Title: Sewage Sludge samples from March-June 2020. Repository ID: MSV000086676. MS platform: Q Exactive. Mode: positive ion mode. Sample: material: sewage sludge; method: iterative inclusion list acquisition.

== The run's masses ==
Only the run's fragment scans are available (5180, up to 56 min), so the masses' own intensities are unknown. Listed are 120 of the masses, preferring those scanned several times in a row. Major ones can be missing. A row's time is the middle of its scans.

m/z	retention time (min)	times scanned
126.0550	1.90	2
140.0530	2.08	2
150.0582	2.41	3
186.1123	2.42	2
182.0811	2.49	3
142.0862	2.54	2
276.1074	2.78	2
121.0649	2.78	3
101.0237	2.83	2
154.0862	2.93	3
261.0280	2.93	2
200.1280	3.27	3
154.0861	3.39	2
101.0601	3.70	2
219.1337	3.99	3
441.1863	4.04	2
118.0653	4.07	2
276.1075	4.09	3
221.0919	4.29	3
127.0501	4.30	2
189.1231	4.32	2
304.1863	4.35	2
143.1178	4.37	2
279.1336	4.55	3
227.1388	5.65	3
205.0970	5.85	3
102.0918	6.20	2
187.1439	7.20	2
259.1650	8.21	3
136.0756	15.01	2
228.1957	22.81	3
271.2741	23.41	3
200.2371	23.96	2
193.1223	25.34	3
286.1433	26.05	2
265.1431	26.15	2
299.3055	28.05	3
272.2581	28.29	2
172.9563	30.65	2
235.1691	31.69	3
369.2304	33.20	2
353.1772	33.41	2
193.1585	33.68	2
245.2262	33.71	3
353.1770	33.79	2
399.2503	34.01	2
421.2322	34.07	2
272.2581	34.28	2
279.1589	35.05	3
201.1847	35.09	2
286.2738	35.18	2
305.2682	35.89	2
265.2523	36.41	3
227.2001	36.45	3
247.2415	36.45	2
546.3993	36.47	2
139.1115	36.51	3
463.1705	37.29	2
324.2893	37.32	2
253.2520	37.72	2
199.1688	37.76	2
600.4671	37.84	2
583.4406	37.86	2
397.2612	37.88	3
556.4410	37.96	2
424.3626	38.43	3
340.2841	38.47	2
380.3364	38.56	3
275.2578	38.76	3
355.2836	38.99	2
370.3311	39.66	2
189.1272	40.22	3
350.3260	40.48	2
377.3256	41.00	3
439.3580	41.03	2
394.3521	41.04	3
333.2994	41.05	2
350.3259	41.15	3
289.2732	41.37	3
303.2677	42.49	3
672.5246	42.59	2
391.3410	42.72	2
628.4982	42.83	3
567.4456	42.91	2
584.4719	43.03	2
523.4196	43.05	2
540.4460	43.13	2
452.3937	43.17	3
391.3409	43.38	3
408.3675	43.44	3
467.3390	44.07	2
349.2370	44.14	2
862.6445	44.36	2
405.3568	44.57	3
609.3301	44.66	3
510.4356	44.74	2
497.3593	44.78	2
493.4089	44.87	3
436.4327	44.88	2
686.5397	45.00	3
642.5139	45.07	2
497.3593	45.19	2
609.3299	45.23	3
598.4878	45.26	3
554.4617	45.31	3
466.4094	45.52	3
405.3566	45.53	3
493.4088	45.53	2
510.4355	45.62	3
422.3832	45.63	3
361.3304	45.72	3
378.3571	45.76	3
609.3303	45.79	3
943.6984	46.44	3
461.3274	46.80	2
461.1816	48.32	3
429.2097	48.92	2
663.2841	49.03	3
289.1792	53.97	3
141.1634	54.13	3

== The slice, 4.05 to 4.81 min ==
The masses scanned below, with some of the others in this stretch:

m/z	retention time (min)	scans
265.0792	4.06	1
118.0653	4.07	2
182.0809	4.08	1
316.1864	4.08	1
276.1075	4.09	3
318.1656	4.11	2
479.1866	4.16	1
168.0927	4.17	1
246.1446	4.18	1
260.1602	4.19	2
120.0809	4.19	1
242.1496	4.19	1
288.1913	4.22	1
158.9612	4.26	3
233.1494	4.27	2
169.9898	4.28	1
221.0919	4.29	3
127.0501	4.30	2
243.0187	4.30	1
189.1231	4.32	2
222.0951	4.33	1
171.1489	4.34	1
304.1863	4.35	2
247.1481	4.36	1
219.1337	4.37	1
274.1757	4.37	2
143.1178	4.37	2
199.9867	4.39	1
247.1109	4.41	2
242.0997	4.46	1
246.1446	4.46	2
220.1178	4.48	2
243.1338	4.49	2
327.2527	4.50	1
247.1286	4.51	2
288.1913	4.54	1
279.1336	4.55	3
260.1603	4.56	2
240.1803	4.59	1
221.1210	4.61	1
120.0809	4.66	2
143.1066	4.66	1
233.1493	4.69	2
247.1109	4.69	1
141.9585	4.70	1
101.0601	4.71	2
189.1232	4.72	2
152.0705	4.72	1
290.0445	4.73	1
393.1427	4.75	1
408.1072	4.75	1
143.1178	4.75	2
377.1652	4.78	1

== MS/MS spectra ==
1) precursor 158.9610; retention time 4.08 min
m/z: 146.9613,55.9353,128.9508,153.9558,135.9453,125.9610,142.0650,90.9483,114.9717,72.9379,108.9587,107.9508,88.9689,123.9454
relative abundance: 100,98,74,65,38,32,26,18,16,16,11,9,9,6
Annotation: Reads as inorganic or metal-containing ion.

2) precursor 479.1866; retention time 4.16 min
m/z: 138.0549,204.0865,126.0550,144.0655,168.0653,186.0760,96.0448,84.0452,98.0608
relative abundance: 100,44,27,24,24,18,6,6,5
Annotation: Likely (NAG)(NAM)-None, CC(=O)NC1C(OC2C(CO)OC(O)C(NC(C)=O)C2OC(C)C(=O)O)OC(CO)C(O)C1O or a close isomer (C19H32N2O13, [M+H-H2O]+).
Possible structures (probability):
(NAG)(NAM)-None, CC(=O)NC1C(OC2C(CO)OC(O)C(NC(C)=O)C2OC(C)C(=O)O)OC(CO)C(O)C1O as [M+H-H2O]+ 0.48
(NAG)(anNAM)-None, CC(=O)NC1C(OC2C3COC(O3)C(NC(C)=O)C2OC(C)C(=O)O)OC(CO)C(O)C1O as [M+H]+ 0.07
beta-MurNAc-(1->4)-GlcpNAc, CC(=O)NC1C(O)OC(CO)C(OC2OC(CO)C(O)C(OC(C)C(=O)O)C2NC(C)=O)C1O as [M+H-H2O]+ 0.07
CC(=O)NC1C(OC(=O)C(C)OC2C(O)C(CO)OC(O)C2NC(C)=O)OC(CO)C(O)C1O as [M+H-H2O]+ 0.03
other 0.35

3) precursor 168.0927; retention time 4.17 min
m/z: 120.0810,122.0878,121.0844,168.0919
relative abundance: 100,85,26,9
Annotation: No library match. Formula: undetermined. Losses from the precursor: CH2O2 to 122.0878.

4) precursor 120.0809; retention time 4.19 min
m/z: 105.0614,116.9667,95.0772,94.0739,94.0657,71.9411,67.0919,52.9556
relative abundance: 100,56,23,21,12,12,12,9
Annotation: Tentative composition C8H10N+. This scan alone may not settle the call. Some main peaks are unassigned, so the spectrum may be mixed.

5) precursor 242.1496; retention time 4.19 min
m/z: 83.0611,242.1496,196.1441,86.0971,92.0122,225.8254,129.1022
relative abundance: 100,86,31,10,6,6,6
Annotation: Ion C11H20N3O3+, likely [M+H]+ of C11H19N3O3; structure open.
Possible structures for C11H19N3O3 [M+H]+ (probability):
CCC(C)C(NC(=O)C1CCC(N)=N1)C(=O)O (in silico) 0.10
CC(C)CC(NC(=O)C1CCC(N)=N1)C(=O)O (in silico) 0.09
other 0.81

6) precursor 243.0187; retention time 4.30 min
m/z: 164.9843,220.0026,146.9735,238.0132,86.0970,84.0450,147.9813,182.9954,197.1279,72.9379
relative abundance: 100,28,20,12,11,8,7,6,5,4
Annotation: Reads as iron adduct ion (FeC8H13NO4+).

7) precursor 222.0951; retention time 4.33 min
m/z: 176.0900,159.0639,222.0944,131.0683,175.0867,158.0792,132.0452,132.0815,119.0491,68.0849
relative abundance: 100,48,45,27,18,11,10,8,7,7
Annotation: The ion is C11H13N2O3+. The selected precursor is its M+1 isotope peak.

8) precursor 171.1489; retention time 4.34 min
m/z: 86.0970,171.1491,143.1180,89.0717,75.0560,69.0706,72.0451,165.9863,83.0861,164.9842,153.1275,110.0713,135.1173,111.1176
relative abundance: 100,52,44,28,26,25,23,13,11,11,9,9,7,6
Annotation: Ion C9H19N2O+, likely [M+H]+ of C9H18N2O; structure open.

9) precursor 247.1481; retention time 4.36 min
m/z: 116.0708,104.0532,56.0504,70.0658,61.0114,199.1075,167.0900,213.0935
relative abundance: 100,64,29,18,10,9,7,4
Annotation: Ion C10H20N3O4+, likely [M+H]+ of C10H19N3O4; structure open. The selected precursor is its M+1 isotope peak.

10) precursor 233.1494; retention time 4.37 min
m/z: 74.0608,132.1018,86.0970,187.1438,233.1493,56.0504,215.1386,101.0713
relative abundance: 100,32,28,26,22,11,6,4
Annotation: Ion C10H21N2O4+, likely [M+H]+ of C10H20N2O4; structure open.

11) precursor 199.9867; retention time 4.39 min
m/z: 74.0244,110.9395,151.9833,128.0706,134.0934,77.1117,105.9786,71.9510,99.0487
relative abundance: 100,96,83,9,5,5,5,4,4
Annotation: Ion C4H10NO2S3+, likely [M+H]+ of C4H9NO2S3; structure open.
Possible structures for C4H9NO2S3 [M+H]+ (probability):
CSSSCC(N)C(=O)O (in silico) 0.21
other 0.79

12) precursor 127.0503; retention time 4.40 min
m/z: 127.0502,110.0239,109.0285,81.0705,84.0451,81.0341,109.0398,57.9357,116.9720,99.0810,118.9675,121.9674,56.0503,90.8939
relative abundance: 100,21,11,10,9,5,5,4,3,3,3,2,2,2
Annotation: Ion C5H7N2O2+, likely [M+H]+ of C5H6N2O2; structure open.

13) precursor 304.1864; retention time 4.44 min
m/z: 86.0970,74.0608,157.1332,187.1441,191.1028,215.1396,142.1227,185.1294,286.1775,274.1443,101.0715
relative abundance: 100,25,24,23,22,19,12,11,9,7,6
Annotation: Ion C13H26N3O5+, likely [M+H]+ of C13H25N3O5; structure open.
Possible structures for C13H25N3O5 [M+H]+ (probability):
Ile-Ala-Thr, CCC(C)C(N)C(=O)NC(C)C(=O)NC(C(=O)O)C(C)O 0.23
Ile-Thr-Ala, CCC(C)C(N)C(=O)NC(C(=O)NC(C)C(=O)O)C(C)O 0.04
other 0.73

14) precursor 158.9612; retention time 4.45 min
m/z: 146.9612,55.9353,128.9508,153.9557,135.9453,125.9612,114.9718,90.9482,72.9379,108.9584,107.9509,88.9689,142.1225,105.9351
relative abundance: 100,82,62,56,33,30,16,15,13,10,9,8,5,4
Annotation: Reads as inorganic or metal-containing ion.

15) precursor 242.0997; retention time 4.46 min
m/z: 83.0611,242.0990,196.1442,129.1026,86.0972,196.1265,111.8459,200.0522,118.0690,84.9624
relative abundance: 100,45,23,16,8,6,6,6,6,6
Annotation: The ion is C9H17NNaO5+. This scan alone may not settle the call. Some main peaks are unassigned, so the spectrum may be mixed.

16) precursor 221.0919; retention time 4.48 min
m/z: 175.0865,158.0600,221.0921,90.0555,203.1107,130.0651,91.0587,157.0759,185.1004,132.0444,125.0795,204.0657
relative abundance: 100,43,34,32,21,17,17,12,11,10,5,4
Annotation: Ion C11H13N2O3+, likely [M+H]+ of C11H12N2O3; structure open.
Possible structures for C11H12N2O3 [M+H]+ (probability):
Oxindolylalanine, NC(CC1C(=O)Nc2ccccc21)C(=O)O 0.48
2-amino-3-(3-hydroxyindol-3-yl)propanoic acid, NC(CC1(O)C=Nc2ccccc21)C(=O)O 0.04
2-(3-amino-2-oxo-3,4-dihydro-1H-quinolin-4-yl)acetic acid, NC1C(=O)Nc2ccccc2C1CC(=O)O 0.04
other 0.44

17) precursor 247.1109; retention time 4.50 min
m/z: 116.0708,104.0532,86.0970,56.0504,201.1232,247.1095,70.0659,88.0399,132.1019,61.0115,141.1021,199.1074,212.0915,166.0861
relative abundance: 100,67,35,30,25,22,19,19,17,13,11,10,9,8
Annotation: Likely Methionylproline, CSCCC(N)C(=O)N1CCCC1C(=O)O or a close isomer (C10H18N2O3S, [M+H]+).

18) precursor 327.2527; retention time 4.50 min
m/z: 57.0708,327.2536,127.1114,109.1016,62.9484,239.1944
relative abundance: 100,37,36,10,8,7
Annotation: Tentative composition C19H35O4+.

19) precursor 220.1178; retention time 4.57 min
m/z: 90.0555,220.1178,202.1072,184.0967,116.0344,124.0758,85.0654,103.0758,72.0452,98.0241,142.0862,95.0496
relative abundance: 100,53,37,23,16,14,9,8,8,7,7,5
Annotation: Level 2: pantothenic acid | C9H17NO5 | [M+H]+ | C(O)(C(=O)NCCC(=O)O)C(C)(C)CO

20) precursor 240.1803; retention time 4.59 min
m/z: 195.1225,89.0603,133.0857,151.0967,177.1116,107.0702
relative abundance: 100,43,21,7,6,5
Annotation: [M+NH4]+ of C10H22O5, probably 3,6,9,12-Tetraoxatetradecan-1-ol, CCOCCOCCOCCOCCO.
Possible structures for C10H22O5 [M+NH4]+ (probability):
3,6,9,12-Tetraoxatetradecan-1-ol, CCOCCOCCOCCOCCO 0.73
other 0.27

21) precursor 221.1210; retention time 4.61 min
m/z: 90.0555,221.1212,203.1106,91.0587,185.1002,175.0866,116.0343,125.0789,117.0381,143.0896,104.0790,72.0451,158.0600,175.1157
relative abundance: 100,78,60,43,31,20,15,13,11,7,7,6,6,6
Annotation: The ion is C9H18NO5+. The selected precursor is its M+1 isotope peak.

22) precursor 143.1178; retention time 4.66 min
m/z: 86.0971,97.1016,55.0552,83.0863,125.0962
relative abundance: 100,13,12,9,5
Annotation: Ion C7H15N2O+, likely [M+H]+ of C7H14N2O; structure open.

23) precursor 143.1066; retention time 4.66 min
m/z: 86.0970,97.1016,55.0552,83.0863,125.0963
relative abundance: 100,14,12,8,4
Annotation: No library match. Formula: undetermined. Losses from the precursor: CH2O2 to 97.1016. Fragments with one fitting formula: 97.1016 C7H13+, 86.0970 C5H12N+, 83.0863 C6H11+. Commonly read as 86.0970 (leucine or isoleucine immonium), though other structures fit.

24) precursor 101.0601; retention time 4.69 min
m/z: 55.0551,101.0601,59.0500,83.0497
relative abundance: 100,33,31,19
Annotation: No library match. Formula: undetermined. Losses from the precursor: H2O to 83.0497, C2H2O to 59.0500, CH2O2 to 55.0551. Fragments with one fitting formula: 83.0497 C5H7O+.

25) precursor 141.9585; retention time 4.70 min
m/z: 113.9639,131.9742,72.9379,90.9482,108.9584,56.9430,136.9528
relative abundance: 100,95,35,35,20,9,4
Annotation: Reads as inorganic or metal-containing ion.

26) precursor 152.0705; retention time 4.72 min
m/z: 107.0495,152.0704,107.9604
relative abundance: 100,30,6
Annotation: The ion is C8H10NO2+. This scan alone may not settle the call.

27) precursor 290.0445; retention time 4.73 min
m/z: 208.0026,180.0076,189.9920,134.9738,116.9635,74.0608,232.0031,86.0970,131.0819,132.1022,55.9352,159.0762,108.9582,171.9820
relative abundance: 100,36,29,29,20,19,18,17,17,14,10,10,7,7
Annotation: Reads as iron adduct ion (FeC10H18O6+).

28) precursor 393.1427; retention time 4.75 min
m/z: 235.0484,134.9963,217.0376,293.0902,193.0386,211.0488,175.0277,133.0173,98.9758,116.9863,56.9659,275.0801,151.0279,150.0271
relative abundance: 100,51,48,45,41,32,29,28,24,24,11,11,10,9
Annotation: Reads as calcium adduct ion (CaC15H29O9+).

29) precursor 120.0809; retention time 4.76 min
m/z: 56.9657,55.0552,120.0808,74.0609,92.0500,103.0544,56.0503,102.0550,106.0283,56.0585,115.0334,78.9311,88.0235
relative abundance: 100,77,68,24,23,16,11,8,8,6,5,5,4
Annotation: The ion is C8H10N+. This scan alone may not settle the call.

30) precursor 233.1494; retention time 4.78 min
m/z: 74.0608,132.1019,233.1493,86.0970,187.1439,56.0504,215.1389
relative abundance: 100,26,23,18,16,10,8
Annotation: Ion C10H21N2O4+, likely [M+H]+ of C10H20N2O4; structure open. Likely class: Carboxylic acids and derivatives.

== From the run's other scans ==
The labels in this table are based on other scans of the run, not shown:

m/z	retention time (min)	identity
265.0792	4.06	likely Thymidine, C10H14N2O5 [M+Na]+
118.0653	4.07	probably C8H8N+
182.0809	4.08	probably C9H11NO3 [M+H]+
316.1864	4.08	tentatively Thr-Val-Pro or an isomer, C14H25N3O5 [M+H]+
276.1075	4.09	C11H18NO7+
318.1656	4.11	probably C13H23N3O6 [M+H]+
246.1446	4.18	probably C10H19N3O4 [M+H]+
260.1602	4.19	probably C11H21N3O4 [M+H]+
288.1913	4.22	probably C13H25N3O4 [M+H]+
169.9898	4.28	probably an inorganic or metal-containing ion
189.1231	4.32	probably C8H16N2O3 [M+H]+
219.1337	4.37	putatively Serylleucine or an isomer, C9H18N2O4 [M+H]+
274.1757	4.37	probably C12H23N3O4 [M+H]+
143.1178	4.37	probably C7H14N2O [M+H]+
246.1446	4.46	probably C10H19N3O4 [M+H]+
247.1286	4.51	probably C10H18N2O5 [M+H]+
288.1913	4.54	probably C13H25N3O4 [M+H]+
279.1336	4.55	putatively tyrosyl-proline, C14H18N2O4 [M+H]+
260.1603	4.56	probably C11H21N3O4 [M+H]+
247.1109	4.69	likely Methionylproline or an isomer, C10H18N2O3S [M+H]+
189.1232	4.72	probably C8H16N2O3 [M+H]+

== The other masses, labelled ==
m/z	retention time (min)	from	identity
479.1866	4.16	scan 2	likely (NAG)(NAM)-None or an isomer, C19H32N2O13 [M+H-H2O]+
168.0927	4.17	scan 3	not assigned
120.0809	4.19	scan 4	tentatively C8H10N+ (the spectrum may be mixed)
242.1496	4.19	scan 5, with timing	probably [M+H-H2O]+ of the molecule that gives 260.1602 (C11H21N3O4)
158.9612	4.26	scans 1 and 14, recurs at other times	probably an inorganic or metal-containing ion (perhaps background, or a peak's tail)
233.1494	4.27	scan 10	probably C10H20N2O4 [M+H]+
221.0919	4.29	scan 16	probably C11H12N2O3 [M+H]+
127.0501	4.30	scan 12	probably C5H6N2O2 [M+H]+
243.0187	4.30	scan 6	probably an iron adduct ion
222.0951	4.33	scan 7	perhaps an isotope peak of C11H13N2O3+
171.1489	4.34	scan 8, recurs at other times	probably C9H18N2O [M+H]+ (perhaps background, or a peak's tail)
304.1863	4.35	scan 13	probably C13H25N3O5 [M+H]+
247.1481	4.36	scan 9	perhaps an isotope peak of C10H20N3O4+
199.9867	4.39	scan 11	probably C4H9NO2S3 [M+H]+
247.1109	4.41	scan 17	likely Methionylproline or an isomer, C10H18N2O3S [M+H]+
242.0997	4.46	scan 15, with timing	probably [M+Na]+ of the molecule that gives 220.1178 (putatively pantothenic acid)
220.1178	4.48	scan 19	putatively pantothenic acid, C9H17NO5 [M+H]+
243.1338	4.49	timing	probably [M+H-NH3]+ of the molecule that gives 260.1603 (C11H21N3O4)
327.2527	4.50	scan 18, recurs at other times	tentatively C19H35O4+ (perhaps background, or a peak's tail)
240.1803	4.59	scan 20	likely 3,6,9,12-Tetraoxatetradecan-1-ol, C10H22O5 [M+NH4]+, usually a lab contaminant
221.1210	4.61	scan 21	perhaps an isotope peak of C9H18NO5+
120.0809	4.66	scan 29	probably C8H10N+
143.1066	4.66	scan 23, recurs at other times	not assigned (perhaps background, or a peak's tail)
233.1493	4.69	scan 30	probably C10H20N2O4 [M+H]+
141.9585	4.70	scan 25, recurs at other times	probably an inorganic or metal-containing ion (perhaps background, or a peak's tail)
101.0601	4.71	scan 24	not assigned
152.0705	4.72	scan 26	probably C8H10NO2+
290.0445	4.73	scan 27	probably an iron adduct ion
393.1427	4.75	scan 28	probably a calcium adduct ion
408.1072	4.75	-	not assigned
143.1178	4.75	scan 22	probably C7H14N2O [M+H]+
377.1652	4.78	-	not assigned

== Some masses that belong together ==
- At 4.19 min, 2 masses probably come from one molecule, C11H21N3O4: 260.1602 [M+H]+ and 242.1496 [M+H-H2O]+.
- At 4.48 min, 2 masses probably come from one molecule, putatively pantothenic acid (C9H17NO5): 220.1178 [M+H]+ and 242.0997 [M+Na]+.
- At 4.56 min, 2 masses probably come from one molecule, C11H21N3O4: 260.1603 [M+H]+ and 243.1338 [M+H-NH3]+.